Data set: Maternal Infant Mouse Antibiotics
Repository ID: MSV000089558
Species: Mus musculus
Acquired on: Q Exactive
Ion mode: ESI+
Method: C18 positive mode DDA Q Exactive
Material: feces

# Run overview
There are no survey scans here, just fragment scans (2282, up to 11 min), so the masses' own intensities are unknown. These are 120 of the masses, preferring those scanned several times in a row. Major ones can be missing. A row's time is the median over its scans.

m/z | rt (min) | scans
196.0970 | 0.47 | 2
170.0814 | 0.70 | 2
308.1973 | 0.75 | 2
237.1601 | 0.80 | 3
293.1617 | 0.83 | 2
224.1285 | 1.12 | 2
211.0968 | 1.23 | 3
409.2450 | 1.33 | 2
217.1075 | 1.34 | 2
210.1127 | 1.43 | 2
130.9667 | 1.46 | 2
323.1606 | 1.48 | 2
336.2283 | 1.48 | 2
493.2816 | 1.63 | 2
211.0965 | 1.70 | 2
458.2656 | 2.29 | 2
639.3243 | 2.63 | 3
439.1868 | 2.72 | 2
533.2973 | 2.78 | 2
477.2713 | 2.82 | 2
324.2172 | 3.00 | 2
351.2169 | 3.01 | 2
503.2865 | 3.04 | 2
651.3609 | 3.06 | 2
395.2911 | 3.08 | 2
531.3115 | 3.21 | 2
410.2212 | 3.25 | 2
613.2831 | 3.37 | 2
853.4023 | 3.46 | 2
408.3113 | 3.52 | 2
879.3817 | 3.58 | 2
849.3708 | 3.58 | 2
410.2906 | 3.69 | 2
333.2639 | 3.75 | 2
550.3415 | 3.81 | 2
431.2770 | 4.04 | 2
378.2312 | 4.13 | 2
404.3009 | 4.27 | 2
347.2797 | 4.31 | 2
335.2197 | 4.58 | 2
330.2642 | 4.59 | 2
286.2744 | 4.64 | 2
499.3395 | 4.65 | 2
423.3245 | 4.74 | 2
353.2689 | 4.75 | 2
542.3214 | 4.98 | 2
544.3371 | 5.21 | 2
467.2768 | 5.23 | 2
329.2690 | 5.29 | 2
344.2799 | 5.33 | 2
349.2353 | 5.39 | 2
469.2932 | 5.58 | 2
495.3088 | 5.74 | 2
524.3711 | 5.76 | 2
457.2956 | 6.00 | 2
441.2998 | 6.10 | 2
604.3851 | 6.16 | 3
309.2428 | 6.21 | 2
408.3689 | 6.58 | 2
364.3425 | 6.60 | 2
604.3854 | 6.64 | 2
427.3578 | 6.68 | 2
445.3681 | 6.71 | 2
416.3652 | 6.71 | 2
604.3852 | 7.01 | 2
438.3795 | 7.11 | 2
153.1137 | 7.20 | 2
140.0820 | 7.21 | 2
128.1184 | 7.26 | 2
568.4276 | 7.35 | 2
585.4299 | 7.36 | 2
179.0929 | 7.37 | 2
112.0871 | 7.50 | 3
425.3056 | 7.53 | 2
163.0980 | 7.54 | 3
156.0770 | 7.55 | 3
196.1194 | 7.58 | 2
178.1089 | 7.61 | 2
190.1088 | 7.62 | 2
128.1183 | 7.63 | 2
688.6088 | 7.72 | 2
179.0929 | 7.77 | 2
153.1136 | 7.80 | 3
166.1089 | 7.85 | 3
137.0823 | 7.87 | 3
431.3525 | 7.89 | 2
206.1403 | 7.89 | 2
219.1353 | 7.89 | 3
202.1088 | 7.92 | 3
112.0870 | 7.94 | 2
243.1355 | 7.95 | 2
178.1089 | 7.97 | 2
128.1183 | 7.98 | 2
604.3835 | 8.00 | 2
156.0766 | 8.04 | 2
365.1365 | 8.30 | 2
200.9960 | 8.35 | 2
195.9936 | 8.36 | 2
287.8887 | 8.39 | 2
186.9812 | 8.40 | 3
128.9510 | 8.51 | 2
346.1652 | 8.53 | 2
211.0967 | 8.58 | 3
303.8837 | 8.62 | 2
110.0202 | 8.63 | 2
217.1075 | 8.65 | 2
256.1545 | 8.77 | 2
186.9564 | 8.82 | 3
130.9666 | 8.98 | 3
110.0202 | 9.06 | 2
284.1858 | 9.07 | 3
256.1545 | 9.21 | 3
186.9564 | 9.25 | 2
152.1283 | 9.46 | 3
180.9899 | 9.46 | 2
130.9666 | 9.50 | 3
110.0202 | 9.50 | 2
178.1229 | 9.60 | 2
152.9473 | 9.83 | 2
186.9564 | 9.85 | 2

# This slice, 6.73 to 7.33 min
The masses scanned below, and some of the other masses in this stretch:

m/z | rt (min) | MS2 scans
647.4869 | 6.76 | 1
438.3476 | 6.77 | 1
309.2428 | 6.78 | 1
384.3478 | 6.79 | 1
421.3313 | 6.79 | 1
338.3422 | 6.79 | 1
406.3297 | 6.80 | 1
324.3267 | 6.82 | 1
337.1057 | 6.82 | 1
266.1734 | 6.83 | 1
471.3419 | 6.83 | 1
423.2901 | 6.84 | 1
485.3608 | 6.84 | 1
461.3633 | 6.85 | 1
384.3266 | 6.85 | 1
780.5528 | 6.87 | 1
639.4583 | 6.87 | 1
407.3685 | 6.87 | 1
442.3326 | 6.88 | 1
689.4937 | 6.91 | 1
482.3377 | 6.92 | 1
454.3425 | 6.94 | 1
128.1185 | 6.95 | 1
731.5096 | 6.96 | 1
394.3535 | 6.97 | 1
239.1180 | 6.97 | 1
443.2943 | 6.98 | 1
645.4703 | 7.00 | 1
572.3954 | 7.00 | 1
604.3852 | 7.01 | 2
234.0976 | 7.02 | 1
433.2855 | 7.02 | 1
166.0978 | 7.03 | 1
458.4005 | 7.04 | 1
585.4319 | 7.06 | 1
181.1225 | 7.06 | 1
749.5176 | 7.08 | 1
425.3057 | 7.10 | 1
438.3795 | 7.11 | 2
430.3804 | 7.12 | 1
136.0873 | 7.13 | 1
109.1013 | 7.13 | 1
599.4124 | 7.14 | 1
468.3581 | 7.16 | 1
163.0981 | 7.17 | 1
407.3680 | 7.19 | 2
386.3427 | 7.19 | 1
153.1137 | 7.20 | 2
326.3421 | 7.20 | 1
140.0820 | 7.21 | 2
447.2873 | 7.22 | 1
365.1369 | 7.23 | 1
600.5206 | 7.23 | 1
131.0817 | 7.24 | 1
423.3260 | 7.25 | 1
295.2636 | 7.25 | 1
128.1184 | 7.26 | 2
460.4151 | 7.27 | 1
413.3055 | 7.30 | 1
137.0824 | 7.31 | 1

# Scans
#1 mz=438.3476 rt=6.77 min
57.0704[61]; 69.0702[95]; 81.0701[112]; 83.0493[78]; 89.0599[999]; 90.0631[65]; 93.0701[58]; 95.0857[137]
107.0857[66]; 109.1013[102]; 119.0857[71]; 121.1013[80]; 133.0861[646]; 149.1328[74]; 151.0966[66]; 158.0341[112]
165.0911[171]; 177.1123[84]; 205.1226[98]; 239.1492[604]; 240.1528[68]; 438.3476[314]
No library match. Formula: undetermined. Low-mass fragments fit 133.0861 C6H13O3+, 109.1013 C8H13+, 95.0857 C7H11+, 89.0599 C4H9O2+, 81.0701 C6H9+.

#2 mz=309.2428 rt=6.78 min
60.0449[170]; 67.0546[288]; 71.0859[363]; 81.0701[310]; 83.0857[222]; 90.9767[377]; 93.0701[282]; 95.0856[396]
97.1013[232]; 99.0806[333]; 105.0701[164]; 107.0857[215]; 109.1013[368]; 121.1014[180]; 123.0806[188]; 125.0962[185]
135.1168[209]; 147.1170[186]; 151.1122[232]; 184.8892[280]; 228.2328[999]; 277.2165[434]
Fragment formulas: 277.2165 C18H29O2+, 109.1013 C8H13+, 95.0856 C7H11+. Ion formula C19H33O3+; adduct and structure open. Confidence 1.00.

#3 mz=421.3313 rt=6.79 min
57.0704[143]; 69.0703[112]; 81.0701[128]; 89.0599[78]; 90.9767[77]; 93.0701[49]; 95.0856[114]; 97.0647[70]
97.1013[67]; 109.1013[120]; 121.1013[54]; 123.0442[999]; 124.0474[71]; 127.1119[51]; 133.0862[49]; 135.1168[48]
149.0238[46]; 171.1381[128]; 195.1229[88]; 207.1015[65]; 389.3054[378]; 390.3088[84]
Assigned product ions: 389.3054 C25H41O3+, 123.0442 C7H7O2+, 57.0704 C4H9+. Likely formula C26H44O4 ([M+H]+, ion C26H45O4+). Confidence 0.80.

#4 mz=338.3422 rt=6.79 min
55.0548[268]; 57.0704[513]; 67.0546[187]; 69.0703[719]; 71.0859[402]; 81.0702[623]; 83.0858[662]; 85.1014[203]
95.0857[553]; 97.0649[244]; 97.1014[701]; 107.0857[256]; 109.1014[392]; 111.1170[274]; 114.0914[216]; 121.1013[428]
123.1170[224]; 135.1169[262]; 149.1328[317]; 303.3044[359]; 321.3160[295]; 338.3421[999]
Assigned ions: 97.1014 C7H13+, 69.0703 C5H9+. Lipid FA 22:1 amide (C22H43NO, [M+H]+), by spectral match. (fatty acid amide)

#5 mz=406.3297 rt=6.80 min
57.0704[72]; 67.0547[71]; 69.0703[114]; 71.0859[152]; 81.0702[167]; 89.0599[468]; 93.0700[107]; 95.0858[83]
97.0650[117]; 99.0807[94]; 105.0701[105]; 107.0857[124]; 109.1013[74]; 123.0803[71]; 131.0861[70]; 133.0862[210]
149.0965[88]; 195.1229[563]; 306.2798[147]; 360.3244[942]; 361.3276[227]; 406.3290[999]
Assigned product ions: 360.3244 C22H43NNaO+, 81.0702 C6H9+, 71.0859 C5H11+. Best ion formula, uncertain: C23H45NNaO3+. Confidence 0.59.

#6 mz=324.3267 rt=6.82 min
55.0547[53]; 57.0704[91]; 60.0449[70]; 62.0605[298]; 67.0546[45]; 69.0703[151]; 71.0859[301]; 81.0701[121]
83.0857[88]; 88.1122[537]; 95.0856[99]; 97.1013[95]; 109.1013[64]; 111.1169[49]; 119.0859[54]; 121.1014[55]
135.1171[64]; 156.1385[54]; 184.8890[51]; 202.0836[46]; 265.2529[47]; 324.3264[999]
Ion formula C21H42NO+; adduct and structure open. Confidence 1.00. Class: Fatty Acyls.

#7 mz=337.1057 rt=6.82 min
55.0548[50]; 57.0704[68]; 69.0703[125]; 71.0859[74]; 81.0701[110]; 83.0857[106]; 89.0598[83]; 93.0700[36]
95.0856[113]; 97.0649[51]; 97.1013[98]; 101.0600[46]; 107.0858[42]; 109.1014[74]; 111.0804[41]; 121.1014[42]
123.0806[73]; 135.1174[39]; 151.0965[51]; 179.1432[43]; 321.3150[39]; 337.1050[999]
Best ion formula, uncertain: C18H18NaO5+. This scan alone may not settle the call. Confidence 0.71.

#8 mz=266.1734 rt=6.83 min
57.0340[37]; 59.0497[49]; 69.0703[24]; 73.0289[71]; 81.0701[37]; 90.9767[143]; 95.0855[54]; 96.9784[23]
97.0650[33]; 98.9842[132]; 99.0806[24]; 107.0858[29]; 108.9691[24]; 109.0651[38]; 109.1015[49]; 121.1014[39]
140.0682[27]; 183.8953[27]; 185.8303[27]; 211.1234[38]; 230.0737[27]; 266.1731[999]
Likely formula C13H25NO3 ([M+Na]+, ion C13H25NNaO3+). Another ion of the same compound would help confirm this. Confidence 0.70.

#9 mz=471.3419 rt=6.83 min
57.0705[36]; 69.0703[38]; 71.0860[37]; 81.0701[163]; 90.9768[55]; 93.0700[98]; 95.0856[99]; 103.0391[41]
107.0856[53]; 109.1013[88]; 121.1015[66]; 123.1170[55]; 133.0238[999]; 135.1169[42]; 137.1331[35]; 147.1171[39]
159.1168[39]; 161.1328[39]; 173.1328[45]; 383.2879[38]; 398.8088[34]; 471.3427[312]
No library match. Formula: undetermined. Low-mass fragments fit 123.1170 C9H15+, 109.1013 C8H13+, 95.0856 C7H11+, 93.0700 C7H9+, 81.0701 C6H9+.

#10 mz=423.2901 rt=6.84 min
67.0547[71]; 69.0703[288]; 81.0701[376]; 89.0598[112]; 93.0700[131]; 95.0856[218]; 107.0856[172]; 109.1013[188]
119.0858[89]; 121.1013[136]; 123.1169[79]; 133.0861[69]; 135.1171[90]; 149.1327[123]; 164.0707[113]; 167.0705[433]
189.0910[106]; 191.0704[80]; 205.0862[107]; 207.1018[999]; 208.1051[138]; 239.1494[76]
Fragments: 207.1018 C12H15O3+, 167.0705 C9H11O3+, 81.0701 C6H9+, 69.0703 C5H9+. Best ion formula, uncertain: C28H39O3+. Confidence 0.54.

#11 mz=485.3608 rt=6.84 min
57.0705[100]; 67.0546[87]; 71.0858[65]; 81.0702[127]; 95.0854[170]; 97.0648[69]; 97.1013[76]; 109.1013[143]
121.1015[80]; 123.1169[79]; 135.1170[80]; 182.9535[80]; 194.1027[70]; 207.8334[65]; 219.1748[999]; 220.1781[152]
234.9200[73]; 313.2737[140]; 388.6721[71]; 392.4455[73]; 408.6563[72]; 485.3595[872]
Likely formula C29H50O4 ([M+Na]+, ion C29H50NaO4+). Confidence 0.89. Class: Prenol lipids. Another ion of the same compound would help confirm this.

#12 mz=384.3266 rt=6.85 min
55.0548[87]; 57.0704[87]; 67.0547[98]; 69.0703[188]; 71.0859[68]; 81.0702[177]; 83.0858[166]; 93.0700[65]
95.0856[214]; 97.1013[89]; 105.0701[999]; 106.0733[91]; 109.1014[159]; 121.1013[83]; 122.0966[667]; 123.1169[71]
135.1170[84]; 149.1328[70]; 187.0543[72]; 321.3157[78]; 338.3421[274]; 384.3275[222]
Fragments: 122.0966 C8H12N+, 109.1014 C8H13+, 105.0701 C8H9+, 95.0856 C7H11+, 83.0858 C6H11+, 81.0702 C6H9+. Level 3: C26H41NO | [M+H]+ | FA 18:2 amide of phenethylamine or isomer. (N-acyl amide)

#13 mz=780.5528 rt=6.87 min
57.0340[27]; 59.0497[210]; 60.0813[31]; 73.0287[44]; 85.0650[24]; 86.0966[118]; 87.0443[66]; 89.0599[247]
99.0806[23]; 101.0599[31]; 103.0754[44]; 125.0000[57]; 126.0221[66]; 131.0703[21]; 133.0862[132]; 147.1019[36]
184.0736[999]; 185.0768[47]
Best ion formula, uncertain: C42H80NNaO8P+. Confidence 0.89. Class: Glycerophospholipids. This scan alone may not settle the call.

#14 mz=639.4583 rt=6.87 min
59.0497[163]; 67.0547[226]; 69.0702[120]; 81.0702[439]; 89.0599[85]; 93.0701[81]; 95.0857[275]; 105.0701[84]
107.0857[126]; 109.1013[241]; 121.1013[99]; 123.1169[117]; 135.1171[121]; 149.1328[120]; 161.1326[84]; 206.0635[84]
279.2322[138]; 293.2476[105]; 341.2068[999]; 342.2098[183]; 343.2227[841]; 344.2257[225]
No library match. Formula candidates: C35H63N2O8+ 0.63. Assuming C35H63N2O8+: fragment formulas: 343.2227 C17H31N2O5+, 341.2068 C17H29N2O5+, 95.0857 C7H11+, 81.0702 C6H9+.

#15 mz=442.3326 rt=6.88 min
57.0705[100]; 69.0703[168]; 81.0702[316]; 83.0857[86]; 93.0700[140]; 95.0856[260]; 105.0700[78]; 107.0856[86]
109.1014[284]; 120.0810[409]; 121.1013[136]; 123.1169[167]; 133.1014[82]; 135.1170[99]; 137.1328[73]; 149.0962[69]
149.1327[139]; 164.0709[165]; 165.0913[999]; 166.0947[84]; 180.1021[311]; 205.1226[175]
Assigned product ions: 165.0913 C10H13O2+, 120.0810 C8H10N+, 81.0702 C6H9+. Likely formula C28H43NO3 ([M+H]+, ion C28H44NO3+). Confidence 0.94. Class: Carboxylic acids and derivatives.

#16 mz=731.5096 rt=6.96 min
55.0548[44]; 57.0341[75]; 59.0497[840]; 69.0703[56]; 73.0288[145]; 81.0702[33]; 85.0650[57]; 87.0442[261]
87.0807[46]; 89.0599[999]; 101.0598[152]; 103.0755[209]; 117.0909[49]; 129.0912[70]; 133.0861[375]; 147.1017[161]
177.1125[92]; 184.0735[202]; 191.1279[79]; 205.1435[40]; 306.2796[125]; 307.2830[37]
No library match. Formula candidates: C43H71O9+ 0.86. Top candidate: [M+H]+ of C43H70O9. Low-mass fragments fit 133.0861 C6H13O3+, 103.0755 C5H11O2+, 89.0599 C4H9O2+, 87.0442 C4H7O2+, 59.0497 C3H7O+.

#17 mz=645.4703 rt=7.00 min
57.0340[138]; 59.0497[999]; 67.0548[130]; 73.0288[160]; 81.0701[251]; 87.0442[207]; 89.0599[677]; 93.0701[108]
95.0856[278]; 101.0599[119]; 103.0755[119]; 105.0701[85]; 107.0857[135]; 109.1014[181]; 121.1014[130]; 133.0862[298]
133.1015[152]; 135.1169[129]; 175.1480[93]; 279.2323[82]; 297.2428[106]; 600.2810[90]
Best ion formula, uncertain: C34H65N2O9+. Another ion of the same compound would help confirm this. Confidence 0.59.

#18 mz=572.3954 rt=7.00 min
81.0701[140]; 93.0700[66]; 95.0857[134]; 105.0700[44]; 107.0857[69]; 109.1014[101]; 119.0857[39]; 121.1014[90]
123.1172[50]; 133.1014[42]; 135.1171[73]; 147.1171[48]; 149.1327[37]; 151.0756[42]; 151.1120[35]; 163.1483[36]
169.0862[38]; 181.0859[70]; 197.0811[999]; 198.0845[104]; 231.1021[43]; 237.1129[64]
Fragments: 197.0811 C10H13O4+, 95.0857 C7H11+, 81.0701 C6H9+. Best ion formula, uncertain: C34H54NO6+. Confidence 0.85.

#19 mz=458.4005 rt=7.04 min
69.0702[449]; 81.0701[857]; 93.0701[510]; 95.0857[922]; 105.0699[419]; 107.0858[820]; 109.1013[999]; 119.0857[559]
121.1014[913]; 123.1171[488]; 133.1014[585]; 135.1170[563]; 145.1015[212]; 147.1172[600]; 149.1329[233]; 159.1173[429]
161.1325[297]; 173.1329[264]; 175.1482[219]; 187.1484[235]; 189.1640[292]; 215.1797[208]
Fragment formulas: 147.1172 C11H15+, 133.1014 C10H13+, 109.1013 C8H13+, 107.0858 C8H11+, 95.0857 C7H11+, 81.0701 C6H9+. Likely formula C30H48O2 ([M+NH4]+, ion C30H52NO2+). Confidence 0.92. Class: Prenol lipids.

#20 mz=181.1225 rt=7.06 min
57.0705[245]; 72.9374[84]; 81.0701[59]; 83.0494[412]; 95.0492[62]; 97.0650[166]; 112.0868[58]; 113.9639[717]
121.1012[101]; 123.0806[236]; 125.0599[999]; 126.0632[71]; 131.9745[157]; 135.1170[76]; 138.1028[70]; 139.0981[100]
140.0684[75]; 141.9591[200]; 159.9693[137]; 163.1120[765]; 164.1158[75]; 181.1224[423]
Likely formula C11H16O2 ([M+H]+, ion C11H17O2+). Confidence 0.91.
Structure candidates for C11H16O2 [M+H]+, most likely first:
- Dihydroactinidiolide, CC1(C)CCCC2(C)OC(=O)C=C12 0.11
- 2,2-dimethyl-5,6,7,8-tetrahydro-3H-chromen-4-one, CC1(C)CC(=O)C2=C(CCCC2)O1 0.07
- 5,5-dimethyl-4-prop-2-enylcyclohexane-1,3-dione, C=CCC1C(=O)CC(=O)CC1(C)C 0.05
- 2,2-dimethyl-4,5,6,7-tetrahydro-3H-chromen-8-one, CC1(C)CCC2=C(O1)C(=O)CCC2 0.03
- 4-acetyl-3,5,5-trimethylcyclohex-2-en-1-one, CC(=O)C1C(C)=CC(=O)CC1(C)C 0.03
- not listed 0.71

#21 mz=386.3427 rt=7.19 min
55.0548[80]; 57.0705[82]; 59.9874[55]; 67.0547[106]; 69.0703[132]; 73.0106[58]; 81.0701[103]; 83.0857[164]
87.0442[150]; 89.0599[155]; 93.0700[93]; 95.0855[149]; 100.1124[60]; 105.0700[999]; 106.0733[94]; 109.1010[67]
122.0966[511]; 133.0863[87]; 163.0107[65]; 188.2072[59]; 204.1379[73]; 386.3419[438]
Assigned product ions: 122.0966 C8H12N+, 105.0700 C8H9+, 83.0857 C6H11+. Likely formula C26H43NO ([M+H]+, ion C26H44NO+). Confidence 0.82.

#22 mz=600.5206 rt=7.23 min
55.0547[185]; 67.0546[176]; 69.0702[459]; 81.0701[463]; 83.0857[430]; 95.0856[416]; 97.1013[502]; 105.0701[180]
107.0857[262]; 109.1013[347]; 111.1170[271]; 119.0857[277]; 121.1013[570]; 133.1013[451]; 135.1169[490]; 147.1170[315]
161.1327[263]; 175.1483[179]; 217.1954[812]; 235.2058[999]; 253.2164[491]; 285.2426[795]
Fragment formulas: 285.2426 C17H33O3+, 235.2058 C16H27O+, 217.1954 C16H25+. Likely formula C35H66O6 ([M+NH4]+, ion C35H70NO6+). Confidence 0.84.

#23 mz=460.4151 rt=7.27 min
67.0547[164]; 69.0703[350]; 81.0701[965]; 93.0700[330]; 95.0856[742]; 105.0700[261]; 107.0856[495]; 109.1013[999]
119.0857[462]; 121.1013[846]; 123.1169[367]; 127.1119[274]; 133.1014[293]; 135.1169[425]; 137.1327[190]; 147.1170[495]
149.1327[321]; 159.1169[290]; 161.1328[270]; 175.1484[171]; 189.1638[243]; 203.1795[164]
Assigned ions: 109.1013 C8H13+, 107.0856 C8H11+, 95.0856 C7H11+, 81.0701 C6H9+. Likely formula C30H50O2 ([M+NH4]+, ion C30H54NO2+). Confidence 0.95. Class: Prenol lipids.
Structure candidates for C30H50O2 [M+NH4]+, most likely first:
- diepoxysqualene, CC(=CCCC=C(C)CCC=C(C)CCC1OC1(C)C)CCC=C(C)CCC1OC1(C)C 0.20
- CC(=CCCC=C(C)CCC1OC1(C)C)CCC=C(C)CCC=C(C)CCC1OC1(C)C 0.03
- not listed 0.77

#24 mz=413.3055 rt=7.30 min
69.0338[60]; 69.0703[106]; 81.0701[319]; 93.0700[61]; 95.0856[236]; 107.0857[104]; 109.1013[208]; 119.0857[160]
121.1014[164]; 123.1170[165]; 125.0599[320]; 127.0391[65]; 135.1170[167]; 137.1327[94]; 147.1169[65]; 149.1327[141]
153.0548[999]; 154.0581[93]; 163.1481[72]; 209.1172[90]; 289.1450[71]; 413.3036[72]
Assigned product ions: 153.0548 C8H9O3+, 135.1170 C10H15+, 125.0599 C7H9O2+, 109.1013 C8H13+, 95.0856 C7H11+, 81.0701 C6H9+. Ion formula C27H41O3+; adduct and structure open. Confidence 1.00. Class: Prenol lipids.

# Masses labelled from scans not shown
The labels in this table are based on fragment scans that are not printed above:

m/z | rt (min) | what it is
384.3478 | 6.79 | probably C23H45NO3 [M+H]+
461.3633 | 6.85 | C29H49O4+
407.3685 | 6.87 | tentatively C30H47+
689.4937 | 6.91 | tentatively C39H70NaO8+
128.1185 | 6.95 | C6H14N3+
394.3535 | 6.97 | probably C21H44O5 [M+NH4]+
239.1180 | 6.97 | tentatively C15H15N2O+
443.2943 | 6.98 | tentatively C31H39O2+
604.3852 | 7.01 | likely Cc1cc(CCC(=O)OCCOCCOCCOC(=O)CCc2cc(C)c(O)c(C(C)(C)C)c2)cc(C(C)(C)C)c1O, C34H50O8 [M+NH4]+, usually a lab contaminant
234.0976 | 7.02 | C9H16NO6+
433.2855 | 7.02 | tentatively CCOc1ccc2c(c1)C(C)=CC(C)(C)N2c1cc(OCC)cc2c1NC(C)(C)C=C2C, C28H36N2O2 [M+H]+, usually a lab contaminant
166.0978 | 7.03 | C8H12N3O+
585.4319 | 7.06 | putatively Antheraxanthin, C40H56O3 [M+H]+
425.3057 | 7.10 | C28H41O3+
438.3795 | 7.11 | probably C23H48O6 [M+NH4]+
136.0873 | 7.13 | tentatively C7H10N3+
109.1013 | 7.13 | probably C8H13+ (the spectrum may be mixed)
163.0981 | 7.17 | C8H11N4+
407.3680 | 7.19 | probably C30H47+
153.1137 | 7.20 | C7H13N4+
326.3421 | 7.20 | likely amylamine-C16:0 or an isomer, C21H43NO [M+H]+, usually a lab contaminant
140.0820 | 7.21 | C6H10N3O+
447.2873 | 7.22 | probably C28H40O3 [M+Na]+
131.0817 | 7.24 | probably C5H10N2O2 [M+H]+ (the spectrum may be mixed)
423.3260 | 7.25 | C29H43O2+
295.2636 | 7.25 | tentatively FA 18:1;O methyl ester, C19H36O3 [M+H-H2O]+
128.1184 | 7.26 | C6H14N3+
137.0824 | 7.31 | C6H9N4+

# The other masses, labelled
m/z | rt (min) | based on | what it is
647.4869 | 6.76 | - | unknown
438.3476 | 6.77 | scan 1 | unknown
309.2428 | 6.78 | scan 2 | C19H33O3+
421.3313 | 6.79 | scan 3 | probably C26H44O4 [M+H]+
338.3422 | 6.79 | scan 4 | putatively FA 22:1 amide, C22H43NO [M+H]+, usually a lab contaminant
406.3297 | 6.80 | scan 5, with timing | probably [M+Na]+ of the molecule that gives 384.3478 (C23H45NO3)
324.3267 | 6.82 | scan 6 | C21H42NO+
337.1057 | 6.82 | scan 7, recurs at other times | tentatively C18H18NaO5+ (perhaps background, or a peak's tail)
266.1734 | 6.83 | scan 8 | probably C13H25NO3 [M+Na]+
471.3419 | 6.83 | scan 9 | unknown
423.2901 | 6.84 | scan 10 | tentatively C28H39O3+
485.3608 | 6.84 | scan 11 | probably C29H50O4 [M+Na]+
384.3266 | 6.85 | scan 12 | tentatively FA 18:2 amide of phenethylamine or an isomer, C26H41NO [M+H]+
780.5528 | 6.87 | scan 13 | tentatively C42H80NNaO8P+
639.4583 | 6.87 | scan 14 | unknown
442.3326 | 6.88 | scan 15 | probably C28H43NO3 [M+H]+
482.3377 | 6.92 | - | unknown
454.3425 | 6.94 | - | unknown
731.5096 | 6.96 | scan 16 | unknown
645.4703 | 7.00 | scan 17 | tentatively C34H65N2O9+
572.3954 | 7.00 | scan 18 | tentatively C34H54NO6+
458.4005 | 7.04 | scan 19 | probably C30H48O2 [M+NH4]+
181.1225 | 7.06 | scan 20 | probably C11H16O2 [M+H]+
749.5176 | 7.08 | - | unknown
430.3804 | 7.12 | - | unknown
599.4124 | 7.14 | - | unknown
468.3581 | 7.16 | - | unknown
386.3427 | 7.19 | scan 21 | probably C26H43NO [M+H]+
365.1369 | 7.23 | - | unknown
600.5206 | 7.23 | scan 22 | probably C35H66O6 [M+NH4]+
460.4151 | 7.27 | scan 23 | probably C30H50O2 [M+NH4]+
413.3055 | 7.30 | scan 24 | C27H41O3+

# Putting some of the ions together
- At 6.79 min, 2 masses probably come from one molecule, C23H45NO3: 384.3478 [M+H]+ and 406.3297 [M+Na]+.